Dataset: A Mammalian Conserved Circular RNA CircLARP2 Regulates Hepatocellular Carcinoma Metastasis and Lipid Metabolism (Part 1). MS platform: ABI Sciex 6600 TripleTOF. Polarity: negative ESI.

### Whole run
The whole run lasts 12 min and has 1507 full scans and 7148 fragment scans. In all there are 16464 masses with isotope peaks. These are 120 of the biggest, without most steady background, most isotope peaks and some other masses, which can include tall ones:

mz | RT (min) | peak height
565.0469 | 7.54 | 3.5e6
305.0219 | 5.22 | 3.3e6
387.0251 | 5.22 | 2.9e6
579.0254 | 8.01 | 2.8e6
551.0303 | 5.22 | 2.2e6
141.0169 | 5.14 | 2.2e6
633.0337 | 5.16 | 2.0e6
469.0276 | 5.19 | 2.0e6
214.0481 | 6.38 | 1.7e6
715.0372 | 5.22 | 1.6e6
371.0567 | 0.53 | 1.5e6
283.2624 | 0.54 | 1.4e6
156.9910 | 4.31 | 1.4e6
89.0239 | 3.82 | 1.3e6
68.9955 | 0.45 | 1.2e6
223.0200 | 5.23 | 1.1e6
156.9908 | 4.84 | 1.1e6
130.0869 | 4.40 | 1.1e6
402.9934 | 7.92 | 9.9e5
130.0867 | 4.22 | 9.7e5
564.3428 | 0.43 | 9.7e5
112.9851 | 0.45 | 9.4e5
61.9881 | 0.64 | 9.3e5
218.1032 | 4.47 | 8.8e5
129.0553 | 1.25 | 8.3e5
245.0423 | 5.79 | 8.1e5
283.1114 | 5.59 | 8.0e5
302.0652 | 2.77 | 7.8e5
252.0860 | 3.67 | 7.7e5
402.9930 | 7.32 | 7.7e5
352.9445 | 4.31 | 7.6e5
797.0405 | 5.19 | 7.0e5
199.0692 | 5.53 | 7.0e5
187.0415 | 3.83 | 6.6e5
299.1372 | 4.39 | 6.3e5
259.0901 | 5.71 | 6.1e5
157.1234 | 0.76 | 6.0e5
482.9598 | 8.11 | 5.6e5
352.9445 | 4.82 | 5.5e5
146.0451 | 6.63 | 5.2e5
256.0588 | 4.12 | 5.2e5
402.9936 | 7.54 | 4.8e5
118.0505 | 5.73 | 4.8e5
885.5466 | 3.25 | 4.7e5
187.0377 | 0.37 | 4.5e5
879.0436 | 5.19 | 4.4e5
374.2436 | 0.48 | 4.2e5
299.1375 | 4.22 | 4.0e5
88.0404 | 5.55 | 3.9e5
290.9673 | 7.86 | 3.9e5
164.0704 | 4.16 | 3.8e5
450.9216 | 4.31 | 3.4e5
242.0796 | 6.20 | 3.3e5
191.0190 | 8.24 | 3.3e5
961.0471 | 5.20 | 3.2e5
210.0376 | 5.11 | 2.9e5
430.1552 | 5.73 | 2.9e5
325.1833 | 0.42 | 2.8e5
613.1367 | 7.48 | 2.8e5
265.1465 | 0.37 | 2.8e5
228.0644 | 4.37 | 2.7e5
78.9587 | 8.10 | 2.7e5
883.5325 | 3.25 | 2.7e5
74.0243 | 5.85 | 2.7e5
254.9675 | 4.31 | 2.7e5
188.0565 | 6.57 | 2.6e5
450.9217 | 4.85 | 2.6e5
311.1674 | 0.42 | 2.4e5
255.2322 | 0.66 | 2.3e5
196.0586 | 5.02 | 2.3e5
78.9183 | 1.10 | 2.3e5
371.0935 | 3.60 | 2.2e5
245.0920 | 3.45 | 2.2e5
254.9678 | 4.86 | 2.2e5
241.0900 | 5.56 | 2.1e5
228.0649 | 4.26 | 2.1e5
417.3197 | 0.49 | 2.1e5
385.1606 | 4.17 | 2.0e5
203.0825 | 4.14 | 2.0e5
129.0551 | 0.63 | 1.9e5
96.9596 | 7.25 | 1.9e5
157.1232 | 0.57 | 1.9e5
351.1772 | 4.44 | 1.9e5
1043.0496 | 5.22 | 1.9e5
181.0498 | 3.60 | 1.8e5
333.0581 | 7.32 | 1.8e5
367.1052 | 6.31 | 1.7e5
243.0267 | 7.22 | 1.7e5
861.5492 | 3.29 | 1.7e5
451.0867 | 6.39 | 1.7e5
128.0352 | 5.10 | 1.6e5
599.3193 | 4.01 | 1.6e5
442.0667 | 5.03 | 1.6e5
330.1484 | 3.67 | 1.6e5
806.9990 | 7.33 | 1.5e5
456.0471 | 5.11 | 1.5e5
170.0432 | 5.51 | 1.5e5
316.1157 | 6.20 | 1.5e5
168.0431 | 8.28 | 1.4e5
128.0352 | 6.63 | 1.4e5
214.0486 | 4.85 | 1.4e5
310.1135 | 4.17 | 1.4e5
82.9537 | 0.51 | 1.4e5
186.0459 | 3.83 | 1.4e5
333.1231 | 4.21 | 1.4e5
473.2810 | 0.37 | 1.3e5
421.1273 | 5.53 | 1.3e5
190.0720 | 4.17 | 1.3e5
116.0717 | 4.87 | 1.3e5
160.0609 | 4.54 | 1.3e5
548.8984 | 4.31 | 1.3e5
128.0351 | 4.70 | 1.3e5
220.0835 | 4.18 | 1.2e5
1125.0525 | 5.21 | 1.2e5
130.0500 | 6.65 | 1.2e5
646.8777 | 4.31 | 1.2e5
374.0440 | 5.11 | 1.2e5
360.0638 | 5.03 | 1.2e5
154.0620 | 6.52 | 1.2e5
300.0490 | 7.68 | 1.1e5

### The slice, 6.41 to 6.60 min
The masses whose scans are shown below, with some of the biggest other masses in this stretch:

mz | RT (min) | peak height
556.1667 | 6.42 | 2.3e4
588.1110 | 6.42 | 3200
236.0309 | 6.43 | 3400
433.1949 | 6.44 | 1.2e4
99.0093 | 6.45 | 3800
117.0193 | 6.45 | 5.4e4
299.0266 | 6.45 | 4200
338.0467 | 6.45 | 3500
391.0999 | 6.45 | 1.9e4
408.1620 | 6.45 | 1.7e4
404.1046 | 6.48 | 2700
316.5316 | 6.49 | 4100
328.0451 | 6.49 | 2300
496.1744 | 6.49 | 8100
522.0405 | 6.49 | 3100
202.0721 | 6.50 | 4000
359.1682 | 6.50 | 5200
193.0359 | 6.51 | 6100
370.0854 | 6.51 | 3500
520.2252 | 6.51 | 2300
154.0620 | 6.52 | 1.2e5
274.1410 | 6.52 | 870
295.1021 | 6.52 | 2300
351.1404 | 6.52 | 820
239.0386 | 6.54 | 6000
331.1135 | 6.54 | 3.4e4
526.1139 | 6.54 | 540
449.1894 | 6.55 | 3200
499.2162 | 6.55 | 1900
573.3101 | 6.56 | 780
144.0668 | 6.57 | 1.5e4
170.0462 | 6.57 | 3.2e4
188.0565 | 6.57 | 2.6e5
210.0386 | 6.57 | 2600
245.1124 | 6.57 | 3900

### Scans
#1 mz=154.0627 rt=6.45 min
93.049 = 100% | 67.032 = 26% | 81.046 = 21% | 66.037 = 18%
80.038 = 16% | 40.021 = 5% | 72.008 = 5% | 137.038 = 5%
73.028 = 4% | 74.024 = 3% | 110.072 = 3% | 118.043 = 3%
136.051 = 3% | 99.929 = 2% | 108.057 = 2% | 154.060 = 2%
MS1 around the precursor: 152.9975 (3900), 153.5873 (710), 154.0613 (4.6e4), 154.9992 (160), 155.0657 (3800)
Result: [M-H]-, C6H9N3O2, NC(Cc1cnc[nH]1)C(=O)O, histidine [level 2] No standard was run, so an isomer is possible.
Peak formulas, by exact mass: 67.032: C3H3N2- (loss of C3H5NO2); 72.008: C2H2NO2- (loss of C4H6N2); 74.024: C2H4NO2- glycinate; 81.046: C4H5N2- (piece *Cc1cnc[nH]1); 108.057: C5H6N3- (loss of CH2O2); 110.072: C5H8N3- (loss of CO2); 154.060: precursor

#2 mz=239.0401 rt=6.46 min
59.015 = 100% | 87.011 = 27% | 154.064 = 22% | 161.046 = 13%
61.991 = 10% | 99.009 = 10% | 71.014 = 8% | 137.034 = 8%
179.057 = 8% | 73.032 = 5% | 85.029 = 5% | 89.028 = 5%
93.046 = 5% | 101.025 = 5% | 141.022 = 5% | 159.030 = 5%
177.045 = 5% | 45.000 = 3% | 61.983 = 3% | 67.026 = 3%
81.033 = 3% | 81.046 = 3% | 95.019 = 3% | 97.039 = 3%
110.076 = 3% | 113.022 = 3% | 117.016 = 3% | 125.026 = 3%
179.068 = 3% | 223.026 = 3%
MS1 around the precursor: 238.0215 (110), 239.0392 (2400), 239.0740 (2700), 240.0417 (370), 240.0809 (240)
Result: The ion is C7H11O9-. Another ion of the same compound would help confirm this. Confidence 0.98.
Peak formulas, by exact mass: 59.015: C2H3O2-; 71.014: C3H3O2-; 85.029: C4H5O2-; 99.009: C4H3O3-; 101.025: C4H5O3-; 159.030: C6H7O5- (loss of CH4O4); 161.046: C6H9O5- (loss of CH2O4)

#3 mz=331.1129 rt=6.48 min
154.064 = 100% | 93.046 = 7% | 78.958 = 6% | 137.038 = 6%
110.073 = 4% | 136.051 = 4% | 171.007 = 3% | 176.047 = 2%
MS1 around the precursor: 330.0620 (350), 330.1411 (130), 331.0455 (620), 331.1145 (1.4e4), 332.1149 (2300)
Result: Comes out with scan 1, and the two masses fit one molecule, C6H9N3O2, as [M-H]- there and [2M+Na-2H]- here. Neutral formula C6H9N3O2 ([2M+Na-2H]-); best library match histidine, SMILES NC(Cc1cnc[nH]1)C(=O)O. A positional isomer or stereoisomer could give the same spectrum.
Peak formulas, by exact mass: 93.046: C5H5N2-; 136.051: C6H6N3O- (piece *C(=O)C(N)Cc1cnc[nH]1); 154.064: C9H9NNa-

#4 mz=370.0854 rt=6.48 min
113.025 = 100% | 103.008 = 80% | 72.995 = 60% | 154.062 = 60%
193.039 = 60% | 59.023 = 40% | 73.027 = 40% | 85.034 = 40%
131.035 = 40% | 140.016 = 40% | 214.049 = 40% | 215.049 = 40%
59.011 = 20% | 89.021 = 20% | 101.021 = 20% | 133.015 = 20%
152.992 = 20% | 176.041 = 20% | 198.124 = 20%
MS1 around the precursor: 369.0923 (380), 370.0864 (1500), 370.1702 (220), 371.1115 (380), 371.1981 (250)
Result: Fragments with one fitting formula: 113.025 C5H5O3-, 72.995 C2HO3-. No confident formula. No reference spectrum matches.

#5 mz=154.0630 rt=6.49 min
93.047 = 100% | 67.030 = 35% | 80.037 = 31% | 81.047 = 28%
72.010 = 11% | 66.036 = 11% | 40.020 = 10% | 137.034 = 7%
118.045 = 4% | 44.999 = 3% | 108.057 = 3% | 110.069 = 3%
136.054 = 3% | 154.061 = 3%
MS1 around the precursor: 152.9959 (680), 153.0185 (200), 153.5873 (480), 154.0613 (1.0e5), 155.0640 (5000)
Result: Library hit: histidine; C6H9N3O2; [M-H]-; [nH]1cncc1CC(N)C(=O)O.
Peak formulas, by exact mass: 66.036: C4H4N- (loss of C2H4N2O2); 67.030: C3H3N2- (loss of C3H5NO2); 72.010: C2H2NO2- (loss of C4H6N2); 81.047: C4H5N2- (piece *Cc1cnc[nH]1); 93.047: C5H5N2- (loss of CH3NO2); 108.057: C5H6N3- (loss of CH2O2); 137.034: C6H5N2O2- (loss of NH3); 154.061: precursor

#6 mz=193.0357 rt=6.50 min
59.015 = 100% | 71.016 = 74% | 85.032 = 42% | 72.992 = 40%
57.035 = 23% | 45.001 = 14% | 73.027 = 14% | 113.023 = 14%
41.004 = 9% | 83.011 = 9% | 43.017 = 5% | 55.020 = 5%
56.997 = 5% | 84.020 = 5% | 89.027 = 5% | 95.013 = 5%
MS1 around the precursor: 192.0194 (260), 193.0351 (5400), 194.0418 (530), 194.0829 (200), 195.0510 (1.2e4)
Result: Tentative: 2,3,4,5-tetrahydroxy-6-oxohexanoic acid (C6H10O7, [M-H]-), O=CC(O)C(O)C(O)C(O)C(=O)O, or a close isomer. Could also be Glucuronic acid (O=C(O)C1OC(O)C(O)C(O)C1O).
Peak formulas, by exact mass: 41.004: C2HO-; 55.020: C3H3O-; 56.997: C2HO2-; 57.035: C3H5O-; 59.015: C2H3O2-; 71.016: C3H3O2-; 72.992: C2HO3-; 95.013: C5H3O2-; 113.023: C5H5O3- (loss of CH4O4)

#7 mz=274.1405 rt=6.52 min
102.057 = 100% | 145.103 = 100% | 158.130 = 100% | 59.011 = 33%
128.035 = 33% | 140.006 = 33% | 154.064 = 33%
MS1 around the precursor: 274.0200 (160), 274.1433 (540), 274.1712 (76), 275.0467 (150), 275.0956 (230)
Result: Ion C11H20N3O5-, likely [M-H]- of C11H21N3O5; structure open. Confidence 0.92.
Possible structures for C11H21N3O5 [M-H]- (probability): lysylglutamic acid, NCCCCC(N)C(=O)NC(CCC(=O)O)C(=O)O (0.12); other (0.88)
Peak formulas, by exact mass: 102.057: C4H8NO2-; 128.035: C5H6NO3-; 158.130: C7H16N3O-

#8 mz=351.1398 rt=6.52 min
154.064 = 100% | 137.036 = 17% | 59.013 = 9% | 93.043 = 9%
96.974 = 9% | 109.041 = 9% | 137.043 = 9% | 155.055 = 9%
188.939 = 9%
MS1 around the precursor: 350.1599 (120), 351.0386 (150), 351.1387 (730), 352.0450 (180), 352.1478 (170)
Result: Fragments with one fitting formula: 59.013 C2H3O2-. Formula candidates: C17H23N2O4S-, score 0.09. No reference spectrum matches.

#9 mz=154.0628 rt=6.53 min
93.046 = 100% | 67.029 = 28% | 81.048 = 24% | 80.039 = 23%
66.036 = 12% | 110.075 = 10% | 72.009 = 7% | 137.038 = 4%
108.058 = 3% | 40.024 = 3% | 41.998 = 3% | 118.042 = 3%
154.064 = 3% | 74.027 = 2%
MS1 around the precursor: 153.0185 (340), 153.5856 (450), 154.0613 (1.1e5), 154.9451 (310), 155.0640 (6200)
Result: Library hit: histidine; C6H9N3O2; [M-H]-; NC(Cc1cnc[nH]1)C(=O)O. No standard was run, so an isomer is possible.
Peak formulas, by exact mass: 66.036: C4H4N- (loss of C2H4N2O2); 67.029: C3H3N2- (loss of C3H5NO2); 72.009: C2H2NO2- (loss of C4H6N2); 93.046: C5H5N2- (loss of CH3NO2); 108.058: C5H6N3- (loss of CH2O2); 118.042: C6H4N3- (loss of 2 H2O)

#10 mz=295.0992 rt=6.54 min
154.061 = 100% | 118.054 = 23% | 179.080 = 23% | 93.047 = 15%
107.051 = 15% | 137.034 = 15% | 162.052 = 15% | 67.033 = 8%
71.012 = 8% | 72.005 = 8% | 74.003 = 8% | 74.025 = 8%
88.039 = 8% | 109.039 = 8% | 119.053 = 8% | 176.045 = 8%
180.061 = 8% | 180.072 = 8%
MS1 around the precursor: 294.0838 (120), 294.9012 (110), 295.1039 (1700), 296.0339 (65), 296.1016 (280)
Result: Fragments with one fitting formula: 88.039 C3H6NO2-, 74.025 C2H4NO2-. No confident formula. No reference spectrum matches.

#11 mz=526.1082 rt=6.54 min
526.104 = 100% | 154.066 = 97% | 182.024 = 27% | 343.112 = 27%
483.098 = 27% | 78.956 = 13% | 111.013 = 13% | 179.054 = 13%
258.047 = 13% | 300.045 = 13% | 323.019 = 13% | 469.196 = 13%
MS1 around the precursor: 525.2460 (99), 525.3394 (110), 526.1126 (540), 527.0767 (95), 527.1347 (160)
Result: Losses from the precursor: HNCO to 483.098. Formula candidates: C19H28NO12S2-, score 0.17. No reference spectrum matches.

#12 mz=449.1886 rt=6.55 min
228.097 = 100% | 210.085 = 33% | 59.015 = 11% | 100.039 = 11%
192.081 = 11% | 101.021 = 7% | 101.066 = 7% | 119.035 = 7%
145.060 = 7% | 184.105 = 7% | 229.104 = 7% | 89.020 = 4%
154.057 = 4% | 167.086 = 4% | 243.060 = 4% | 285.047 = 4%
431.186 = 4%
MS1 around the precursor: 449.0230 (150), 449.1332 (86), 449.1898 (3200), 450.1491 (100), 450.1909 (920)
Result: Ion formula probably C17H29N4O10-. Confidence 0.51.
Peak formulas, by exact mass: 59.015: C2H3O2-; 145.060: C5H9N2O3-; 192.081: C14H10N-; 228.097: C9H14N3O4-; 229.104: C6H17N2O7-

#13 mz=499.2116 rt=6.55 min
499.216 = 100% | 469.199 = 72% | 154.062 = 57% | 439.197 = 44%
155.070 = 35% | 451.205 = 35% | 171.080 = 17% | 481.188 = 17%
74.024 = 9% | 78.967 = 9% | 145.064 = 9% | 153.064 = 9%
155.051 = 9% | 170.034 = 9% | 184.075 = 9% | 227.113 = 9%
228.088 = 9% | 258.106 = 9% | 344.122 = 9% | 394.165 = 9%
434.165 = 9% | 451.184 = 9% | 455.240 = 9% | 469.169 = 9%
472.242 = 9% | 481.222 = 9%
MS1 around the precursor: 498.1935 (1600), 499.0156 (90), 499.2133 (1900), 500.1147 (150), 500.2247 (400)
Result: Losses from the precursor: CH2O to 469.199, CH4S to 451.205. Fragments with one fitting formula: 74.024 C2H4NO2-. No confident formula. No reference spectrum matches.

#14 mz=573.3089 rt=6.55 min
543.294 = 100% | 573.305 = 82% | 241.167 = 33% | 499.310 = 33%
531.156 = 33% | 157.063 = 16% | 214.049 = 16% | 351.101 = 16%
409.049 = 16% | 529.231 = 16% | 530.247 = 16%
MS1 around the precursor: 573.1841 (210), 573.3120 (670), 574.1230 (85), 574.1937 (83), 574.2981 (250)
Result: Losses from the precursor: CH2O to 543.294, C2H2O3 to 499.310. No confident formula. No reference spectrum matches.

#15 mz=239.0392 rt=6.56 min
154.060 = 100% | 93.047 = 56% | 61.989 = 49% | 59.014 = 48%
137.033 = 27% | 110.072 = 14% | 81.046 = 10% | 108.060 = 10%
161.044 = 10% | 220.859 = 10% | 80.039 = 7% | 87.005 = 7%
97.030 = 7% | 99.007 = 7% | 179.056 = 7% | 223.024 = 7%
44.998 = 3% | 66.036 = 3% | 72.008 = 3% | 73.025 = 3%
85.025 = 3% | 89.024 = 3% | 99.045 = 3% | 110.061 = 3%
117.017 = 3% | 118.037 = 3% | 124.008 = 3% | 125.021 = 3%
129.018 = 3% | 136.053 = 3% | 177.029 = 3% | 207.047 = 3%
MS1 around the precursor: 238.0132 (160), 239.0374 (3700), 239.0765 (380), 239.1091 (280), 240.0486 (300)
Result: Ion formula probably C7H11O9-. Another ion of the same compound would help confirm this. Some main peaks are unassigned, so the spectrum may be mixed.

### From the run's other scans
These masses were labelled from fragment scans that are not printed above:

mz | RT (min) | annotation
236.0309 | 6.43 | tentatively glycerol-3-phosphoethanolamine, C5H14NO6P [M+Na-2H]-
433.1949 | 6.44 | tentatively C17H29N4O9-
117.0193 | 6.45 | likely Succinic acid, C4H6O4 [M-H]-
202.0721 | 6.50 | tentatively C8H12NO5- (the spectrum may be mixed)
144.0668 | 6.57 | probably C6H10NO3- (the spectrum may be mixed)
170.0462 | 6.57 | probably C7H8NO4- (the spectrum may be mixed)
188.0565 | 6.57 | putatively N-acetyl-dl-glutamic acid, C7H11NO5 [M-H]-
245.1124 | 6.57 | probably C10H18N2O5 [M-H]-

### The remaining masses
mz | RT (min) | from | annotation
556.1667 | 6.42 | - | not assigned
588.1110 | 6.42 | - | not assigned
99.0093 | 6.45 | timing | probably [M-H-H2O]- of the molecule that gives 117.0193 (likely Succinic acid)
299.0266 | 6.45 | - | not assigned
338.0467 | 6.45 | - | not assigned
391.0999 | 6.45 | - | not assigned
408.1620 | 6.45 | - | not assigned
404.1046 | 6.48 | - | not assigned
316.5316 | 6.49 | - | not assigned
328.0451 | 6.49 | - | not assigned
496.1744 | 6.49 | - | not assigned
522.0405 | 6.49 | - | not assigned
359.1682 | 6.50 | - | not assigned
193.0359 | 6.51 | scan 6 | tentatively 2,3,4,5-tetrahydroxy-6-oxohexanoic acid or an isomer, C6H10O7 [M-H]-
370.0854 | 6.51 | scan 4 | not assigned
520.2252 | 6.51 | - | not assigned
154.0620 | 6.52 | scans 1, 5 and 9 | putatively histidine, C6H9N3O2 [M-H]-
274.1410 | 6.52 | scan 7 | probably C11H21N3O5 [M-H]-
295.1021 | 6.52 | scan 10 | not assigned
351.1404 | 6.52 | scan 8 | not assigned
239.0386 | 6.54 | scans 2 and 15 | probably C7H11O9-
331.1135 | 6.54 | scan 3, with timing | probably [2M+Na-2H]- of the molecule that gives 154.0620 (putatively histidine)
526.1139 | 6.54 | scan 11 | not assigned
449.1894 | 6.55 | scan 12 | tentatively C17H29N4O10-
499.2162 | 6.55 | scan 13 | not assigned
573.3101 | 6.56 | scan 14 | not assigned
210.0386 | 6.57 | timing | probably [M+Na-2H]- of the molecule that gives 188.0565 (putatively N-acetyl-dl-glutamic acid)

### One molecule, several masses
- At 6.45 min, 2 masses probably come from one molecule, likely Succinic acid (C4H6O4): 117.0193 [M-H]- and 99.0093 [M-H-H2O]-.
- At 6.52 min, 2 masses probably come from one molecule, putatively histidine (C6H9N3O2): 154.0620 [M-H]- and 331.1135 [2M+Na-2H]-.
- At 6.57 min, 2 masses probably come from one molecule, putatively N-acetyl-dl-glutamic acid (C7H11NO5): 188.0565 [M-H]- and 210.0386 [M+Na-2H]-.